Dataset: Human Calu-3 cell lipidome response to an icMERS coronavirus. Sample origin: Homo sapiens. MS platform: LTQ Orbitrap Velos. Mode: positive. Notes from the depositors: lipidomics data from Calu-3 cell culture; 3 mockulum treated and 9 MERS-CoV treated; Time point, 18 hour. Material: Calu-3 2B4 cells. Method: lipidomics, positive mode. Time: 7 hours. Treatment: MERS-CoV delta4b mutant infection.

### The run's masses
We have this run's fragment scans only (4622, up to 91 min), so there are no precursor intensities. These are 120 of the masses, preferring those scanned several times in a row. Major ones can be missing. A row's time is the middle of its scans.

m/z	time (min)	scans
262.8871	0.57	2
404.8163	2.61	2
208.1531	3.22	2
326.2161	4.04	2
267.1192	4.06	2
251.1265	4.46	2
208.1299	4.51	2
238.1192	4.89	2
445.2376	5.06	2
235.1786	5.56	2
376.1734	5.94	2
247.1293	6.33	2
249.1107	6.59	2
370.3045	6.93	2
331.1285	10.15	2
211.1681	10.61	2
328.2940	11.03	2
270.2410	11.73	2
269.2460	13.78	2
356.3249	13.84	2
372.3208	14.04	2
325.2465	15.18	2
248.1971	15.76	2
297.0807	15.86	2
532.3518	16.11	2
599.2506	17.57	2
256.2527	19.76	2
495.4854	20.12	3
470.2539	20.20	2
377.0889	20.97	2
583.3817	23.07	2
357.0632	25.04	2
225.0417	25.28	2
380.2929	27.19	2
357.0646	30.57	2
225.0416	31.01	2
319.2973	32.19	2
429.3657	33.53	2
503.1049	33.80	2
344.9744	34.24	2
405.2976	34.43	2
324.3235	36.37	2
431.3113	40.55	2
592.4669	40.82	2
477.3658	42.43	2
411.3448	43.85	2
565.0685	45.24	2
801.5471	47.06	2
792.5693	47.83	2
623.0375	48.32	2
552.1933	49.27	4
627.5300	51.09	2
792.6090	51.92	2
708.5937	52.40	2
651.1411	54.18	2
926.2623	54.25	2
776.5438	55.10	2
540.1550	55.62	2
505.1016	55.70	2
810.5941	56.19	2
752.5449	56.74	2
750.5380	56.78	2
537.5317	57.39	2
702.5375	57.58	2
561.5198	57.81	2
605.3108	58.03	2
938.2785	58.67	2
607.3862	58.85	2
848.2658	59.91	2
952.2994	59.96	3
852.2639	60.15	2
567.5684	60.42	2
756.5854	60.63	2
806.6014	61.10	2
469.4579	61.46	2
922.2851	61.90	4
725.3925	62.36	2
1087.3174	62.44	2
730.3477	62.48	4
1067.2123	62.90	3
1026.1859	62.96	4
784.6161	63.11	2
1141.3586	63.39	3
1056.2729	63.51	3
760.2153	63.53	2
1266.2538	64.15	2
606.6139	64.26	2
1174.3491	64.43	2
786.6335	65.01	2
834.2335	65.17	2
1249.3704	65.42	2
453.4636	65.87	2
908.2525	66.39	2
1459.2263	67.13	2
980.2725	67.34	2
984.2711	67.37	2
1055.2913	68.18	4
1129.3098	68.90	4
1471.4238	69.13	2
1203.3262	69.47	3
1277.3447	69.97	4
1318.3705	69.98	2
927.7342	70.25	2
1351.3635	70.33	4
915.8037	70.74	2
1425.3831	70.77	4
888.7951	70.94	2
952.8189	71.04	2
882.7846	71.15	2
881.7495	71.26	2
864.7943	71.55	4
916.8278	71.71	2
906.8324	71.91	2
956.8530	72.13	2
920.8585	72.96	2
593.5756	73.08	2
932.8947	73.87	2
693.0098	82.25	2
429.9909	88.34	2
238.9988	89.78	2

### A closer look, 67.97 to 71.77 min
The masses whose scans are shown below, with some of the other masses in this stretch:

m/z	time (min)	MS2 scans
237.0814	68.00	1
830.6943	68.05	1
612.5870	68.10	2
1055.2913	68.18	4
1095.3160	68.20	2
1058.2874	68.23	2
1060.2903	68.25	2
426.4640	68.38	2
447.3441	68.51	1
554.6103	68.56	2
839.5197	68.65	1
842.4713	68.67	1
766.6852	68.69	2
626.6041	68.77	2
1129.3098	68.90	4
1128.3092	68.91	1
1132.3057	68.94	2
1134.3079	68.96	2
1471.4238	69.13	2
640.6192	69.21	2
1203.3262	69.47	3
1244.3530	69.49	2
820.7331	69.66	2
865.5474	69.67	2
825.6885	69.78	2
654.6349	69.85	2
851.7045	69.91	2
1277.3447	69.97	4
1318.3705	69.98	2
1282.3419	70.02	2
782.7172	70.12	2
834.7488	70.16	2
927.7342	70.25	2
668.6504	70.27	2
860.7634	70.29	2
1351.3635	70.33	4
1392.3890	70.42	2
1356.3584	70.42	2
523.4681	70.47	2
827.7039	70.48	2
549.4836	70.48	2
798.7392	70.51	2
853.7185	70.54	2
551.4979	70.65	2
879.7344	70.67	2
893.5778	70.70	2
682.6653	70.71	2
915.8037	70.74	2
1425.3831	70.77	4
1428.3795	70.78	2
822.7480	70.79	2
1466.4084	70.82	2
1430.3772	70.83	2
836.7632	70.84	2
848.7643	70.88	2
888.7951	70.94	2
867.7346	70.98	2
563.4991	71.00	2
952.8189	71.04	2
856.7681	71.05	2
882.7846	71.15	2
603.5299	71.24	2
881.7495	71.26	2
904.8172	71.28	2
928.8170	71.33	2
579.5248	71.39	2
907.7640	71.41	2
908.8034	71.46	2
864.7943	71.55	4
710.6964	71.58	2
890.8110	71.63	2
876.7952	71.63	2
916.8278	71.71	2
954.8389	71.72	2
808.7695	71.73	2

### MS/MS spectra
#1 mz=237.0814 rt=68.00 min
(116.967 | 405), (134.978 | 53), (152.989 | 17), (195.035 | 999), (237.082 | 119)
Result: Reads as inorganic or metal-containing ion.

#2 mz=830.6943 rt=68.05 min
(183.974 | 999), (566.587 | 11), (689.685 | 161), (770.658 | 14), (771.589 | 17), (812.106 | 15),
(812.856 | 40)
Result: Best ion formula, uncertain: C48H97NO7P+. This ion alone may not settle the call. Some main peaks are unassigned, so the spectrum may be mixed.

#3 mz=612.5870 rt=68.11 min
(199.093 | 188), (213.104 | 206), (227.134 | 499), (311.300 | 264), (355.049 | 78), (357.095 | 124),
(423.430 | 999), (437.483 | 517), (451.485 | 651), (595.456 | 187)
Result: Best ion formula, uncertain: C38H78NO4+. A better scan would help confirm this.

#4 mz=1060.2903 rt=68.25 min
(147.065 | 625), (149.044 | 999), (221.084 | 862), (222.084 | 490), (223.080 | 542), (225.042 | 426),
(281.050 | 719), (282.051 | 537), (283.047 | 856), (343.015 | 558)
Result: Small ions: 149.044 C5H9O5+, 147.065 C6H11O4+.

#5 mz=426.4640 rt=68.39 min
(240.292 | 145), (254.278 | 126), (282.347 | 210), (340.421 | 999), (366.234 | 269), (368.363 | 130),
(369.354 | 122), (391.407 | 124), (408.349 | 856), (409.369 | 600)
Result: Ion formula C28H60NO+; adduct and structure open. A better scan would help confirm this. Some main peaks are unassigned, so the spectrum may be mixed.

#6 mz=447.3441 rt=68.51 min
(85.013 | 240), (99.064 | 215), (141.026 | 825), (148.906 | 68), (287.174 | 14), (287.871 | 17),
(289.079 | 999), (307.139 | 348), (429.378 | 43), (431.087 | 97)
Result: Best ion formula, uncertain: C28H47O4+. A better scan would help confirm this. Some main peaks are unassigned, so the spectrum may be mixed.

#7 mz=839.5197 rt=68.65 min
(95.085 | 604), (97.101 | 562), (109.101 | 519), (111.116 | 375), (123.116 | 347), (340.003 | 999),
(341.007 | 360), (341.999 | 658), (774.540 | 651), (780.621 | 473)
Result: Small ions: 123.116 C9H15+, 111.116 C8H15+, 109.101 C8H13+, 97.101 C7H13+, 95.085 C7H11+.

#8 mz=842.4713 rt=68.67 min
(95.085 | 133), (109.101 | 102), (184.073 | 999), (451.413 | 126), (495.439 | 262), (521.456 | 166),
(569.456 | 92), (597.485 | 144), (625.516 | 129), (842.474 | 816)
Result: Small ions: 109.101 C8H13+, 95.085 C7H11+.

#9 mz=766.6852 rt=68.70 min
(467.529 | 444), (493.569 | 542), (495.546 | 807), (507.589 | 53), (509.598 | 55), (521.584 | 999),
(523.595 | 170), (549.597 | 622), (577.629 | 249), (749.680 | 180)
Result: Ion formula C47H92NO6+; adduct and structure open. A better scan would help confirm this.

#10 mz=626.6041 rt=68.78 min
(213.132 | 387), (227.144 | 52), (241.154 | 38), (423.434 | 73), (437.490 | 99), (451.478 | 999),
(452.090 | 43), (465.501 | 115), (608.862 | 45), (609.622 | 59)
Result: Best ion formula, uncertain: C39H80NO4+. A better scan would help confirm this.

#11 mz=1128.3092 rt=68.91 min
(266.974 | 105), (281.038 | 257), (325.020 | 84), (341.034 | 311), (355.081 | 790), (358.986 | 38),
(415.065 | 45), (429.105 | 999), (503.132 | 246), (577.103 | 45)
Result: Reads as siloxane background ion. A better scan would help confirm this.

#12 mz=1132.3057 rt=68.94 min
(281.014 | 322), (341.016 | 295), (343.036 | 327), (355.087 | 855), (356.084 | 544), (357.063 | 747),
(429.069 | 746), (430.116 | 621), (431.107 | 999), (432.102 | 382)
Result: Reads as siloxane background ion. A better scan would help confirm this.

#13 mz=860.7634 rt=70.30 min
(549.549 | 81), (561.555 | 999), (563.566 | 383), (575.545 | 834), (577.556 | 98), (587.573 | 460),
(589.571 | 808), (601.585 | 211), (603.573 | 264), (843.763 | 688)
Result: Best ion formula, uncertain: C54H102NO6+.

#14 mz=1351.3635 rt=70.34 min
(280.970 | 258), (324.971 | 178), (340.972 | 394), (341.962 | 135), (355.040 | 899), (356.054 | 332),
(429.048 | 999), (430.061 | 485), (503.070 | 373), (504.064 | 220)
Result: Reads as siloxane background ion. A better scan would help confirm this.

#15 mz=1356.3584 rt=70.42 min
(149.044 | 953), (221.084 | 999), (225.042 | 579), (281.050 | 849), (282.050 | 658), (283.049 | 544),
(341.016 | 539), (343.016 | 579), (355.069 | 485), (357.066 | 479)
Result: Small ions: 149.044 C5H9O5+.

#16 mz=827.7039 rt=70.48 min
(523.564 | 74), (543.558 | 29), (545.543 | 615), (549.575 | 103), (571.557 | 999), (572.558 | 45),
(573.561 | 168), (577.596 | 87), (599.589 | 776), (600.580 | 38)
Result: Ion formula C51H96NaO6+; adduct and structure open. A better scan would help confirm this.

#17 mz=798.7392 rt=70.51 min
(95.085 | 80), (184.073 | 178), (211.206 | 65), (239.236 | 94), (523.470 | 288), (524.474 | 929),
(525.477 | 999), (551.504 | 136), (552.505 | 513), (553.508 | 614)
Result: Best ion formula, uncertain: C49H98NO6+. The selected precursor is its M+2 isotope peak.

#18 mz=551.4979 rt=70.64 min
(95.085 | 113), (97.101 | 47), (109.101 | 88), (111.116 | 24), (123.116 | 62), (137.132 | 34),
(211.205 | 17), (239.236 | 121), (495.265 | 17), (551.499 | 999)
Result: Small ions: 137.132 C10H17+, 123.116 C9H15+, 111.116 C8H15+, 109.101 C8H13+, 97.101 C7H13+, 95.085 C7H11+. Tentative formulas, best first: C35H67O4+ 0.41. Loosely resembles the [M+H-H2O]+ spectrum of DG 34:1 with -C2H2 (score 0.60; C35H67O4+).

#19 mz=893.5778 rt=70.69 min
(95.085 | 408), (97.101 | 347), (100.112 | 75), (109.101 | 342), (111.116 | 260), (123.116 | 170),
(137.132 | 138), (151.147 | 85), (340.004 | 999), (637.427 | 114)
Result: Small ions: 151.147 C11H19+, 137.132 C10H17+, 123.116 C9H15+, 111.116 C8H15+, 109.101 C8H13+, 100.112 C6H14N+, 97.101 C7H13+, 95.085 C7H11+.

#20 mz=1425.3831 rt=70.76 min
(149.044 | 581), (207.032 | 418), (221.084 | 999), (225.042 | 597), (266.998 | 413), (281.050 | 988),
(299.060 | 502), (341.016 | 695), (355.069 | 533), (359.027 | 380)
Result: Small ions: 149.044 C5H9O5+.

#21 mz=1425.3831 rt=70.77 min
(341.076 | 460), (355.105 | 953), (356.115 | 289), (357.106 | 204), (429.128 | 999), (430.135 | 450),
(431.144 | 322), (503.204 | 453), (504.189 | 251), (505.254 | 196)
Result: Reads as siloxane background ion. A better scan would help confirm this.

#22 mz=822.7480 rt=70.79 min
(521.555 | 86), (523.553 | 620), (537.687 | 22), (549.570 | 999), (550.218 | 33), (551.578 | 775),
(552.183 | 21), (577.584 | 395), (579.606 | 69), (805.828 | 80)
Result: Best ion formula, uncertain: C51H100NO6+. A better scan would help confirm this.

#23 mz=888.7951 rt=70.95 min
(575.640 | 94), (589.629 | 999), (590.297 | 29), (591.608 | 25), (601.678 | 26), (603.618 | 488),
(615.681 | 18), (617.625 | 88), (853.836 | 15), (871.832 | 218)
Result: Best ion formula, uncertain: C56H106NO6+.

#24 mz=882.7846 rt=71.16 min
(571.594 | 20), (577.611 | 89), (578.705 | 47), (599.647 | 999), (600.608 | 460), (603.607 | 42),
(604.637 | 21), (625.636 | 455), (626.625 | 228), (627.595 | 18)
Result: Best ion formula, uncertain: C57H104NO5+.
Fragment ions:
599.647: C43H83+
600.608: C41H78NO+
603.607: C41H79O2+

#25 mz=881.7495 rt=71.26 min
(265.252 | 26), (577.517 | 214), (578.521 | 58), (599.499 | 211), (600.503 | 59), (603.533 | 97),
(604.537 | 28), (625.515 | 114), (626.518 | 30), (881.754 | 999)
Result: Likely formula C55H102O6 ([M+Na]+, ion C55H102NaO6+). Class: Glycerolipids.
Fragment ions:
265.252: C18H33O+
577.517: C37H69O4+
603.533: C39H71O4+
625.515: C39H70NaO4+
881.754: C55H102NaO6+ precursor

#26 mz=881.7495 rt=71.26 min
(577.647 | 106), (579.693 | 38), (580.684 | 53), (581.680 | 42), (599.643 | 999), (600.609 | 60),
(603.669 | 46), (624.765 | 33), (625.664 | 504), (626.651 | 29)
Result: Likely formula C55H102O6 ([M+Na]+, ion C55H102NaO6+). A better scan would help confirm this.
Fragment ions:
625.664: C45H85+

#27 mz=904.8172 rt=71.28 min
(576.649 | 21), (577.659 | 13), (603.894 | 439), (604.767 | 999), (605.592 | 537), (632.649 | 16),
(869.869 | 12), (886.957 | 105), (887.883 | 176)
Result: Best ion formula, uncertain: C57H108NO6+. The selected precursor is its M+2 isotope peak.

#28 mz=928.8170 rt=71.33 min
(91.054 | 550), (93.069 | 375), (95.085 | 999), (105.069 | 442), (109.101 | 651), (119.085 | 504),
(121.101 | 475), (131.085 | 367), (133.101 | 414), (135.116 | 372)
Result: Best ion formula, uncertain: C59H108NO6+.

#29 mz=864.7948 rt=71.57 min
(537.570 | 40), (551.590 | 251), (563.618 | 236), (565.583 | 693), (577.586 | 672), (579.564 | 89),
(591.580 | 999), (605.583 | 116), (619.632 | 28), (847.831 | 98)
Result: Best ion formula, uncertain: C54H106NO6+. A better scan would help confirm this.

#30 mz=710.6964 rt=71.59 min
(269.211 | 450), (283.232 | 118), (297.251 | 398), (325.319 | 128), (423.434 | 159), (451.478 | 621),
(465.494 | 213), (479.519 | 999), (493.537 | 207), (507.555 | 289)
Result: Best ion formula, uncertain: C45H92NO4+.

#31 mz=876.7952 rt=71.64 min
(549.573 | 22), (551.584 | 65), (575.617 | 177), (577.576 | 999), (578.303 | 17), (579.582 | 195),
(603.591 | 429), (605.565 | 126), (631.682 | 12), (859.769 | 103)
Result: Ion formula C55H106NO6+; adduct and structure open. Class: Glycerolipids. A better scan would help confirm this.

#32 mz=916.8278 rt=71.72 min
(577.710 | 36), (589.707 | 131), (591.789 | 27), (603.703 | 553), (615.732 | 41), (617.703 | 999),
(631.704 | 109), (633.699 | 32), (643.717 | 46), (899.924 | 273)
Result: Best ion formula, uncertain: C58H110NO6+. A better scan would help confirm this.

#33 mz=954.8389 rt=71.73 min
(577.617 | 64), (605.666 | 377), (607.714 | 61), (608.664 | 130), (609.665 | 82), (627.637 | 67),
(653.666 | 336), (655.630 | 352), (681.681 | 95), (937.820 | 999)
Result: Best ion formula, uncertain: C61H112NO6+. A better scan would help confirm this.
Fragment ions:
937.820: C61H109O6+ (loss of NH3)

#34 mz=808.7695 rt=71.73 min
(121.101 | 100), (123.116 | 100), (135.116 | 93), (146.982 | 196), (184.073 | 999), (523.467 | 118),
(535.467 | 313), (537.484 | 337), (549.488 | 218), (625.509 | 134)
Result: Small ions: 135.116 C10H15+, 123.116 C9H15+, 121.101 C9H13+.

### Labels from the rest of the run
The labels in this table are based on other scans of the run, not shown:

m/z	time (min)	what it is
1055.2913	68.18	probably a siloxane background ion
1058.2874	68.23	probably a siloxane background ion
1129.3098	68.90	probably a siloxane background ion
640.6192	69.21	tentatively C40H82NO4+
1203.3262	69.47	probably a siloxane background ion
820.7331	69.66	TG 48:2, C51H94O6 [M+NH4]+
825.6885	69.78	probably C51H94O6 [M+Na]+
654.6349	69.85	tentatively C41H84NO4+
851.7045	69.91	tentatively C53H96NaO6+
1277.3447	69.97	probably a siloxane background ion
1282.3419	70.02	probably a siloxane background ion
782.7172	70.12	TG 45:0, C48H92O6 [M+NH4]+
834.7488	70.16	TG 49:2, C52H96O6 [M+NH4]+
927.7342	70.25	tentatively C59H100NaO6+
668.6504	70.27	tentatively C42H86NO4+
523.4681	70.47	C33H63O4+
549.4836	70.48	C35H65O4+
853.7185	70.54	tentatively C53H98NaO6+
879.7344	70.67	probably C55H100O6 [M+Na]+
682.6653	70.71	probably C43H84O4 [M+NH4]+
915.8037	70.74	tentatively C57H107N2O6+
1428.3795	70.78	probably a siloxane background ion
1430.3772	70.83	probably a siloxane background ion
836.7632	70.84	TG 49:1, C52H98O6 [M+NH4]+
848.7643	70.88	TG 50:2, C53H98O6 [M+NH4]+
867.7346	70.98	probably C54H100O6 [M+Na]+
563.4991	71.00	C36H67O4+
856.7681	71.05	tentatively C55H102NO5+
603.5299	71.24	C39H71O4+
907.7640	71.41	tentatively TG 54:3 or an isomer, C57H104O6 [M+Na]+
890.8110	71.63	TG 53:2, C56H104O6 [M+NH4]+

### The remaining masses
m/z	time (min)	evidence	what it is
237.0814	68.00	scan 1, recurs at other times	probably an inorganic or metal-containing ion (perhaps background, or a peak's tail)
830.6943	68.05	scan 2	tentatively C48H97NO7P+ (the spectrum may be mixed)
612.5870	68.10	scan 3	tentatively C38H78NO4+
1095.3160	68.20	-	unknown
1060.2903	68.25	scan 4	unknown
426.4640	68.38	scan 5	probably C28H60NO+ (the spectrum may be mixed)
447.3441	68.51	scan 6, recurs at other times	tentatively C28H47O4+ (the spectrum may be mixed) (perhaps background, or a peak's tail)
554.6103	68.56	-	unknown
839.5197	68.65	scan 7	unknown
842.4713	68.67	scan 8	unknown
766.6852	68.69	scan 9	probably C47H92NO6+
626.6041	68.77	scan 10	tentatively C39H80NO4+
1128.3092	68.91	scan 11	probably a siloxane background ion
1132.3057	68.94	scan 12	probably a siloxane background ion
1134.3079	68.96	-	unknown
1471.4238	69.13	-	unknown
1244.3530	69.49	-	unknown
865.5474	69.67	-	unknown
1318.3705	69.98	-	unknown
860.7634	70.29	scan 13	tentatively C54H102NO6+
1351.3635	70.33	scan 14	probably a siloxane background ion
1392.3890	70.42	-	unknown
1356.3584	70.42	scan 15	unknown
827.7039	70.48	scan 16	probably C51H96NaO6+
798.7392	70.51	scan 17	perhaps an isotope peak of C49H98NO6+
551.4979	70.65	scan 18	unknown
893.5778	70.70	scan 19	unknown
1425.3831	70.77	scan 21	probably a siloxane background ion
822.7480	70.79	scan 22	tentatively C51H100NO6+
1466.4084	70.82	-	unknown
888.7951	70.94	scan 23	tentatively C56H106NO6+
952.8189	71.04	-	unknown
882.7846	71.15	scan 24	tentatively C57H104NO5+
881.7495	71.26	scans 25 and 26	probably C55H102O6 [M+Na]+
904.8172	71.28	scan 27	perhaps an isotope peak of C57H108NO6+
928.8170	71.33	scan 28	perhaps an isotope peak of C59H108NO6+
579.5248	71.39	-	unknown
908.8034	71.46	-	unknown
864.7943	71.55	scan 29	tentatively C54H106NO6+
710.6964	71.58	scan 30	tentatively C45H92NO4+
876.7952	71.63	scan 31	probably C55H106NO6+
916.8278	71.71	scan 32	tentatively C58H110NO6+
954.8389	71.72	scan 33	tentatively C61H112NO6+
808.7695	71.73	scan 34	unknown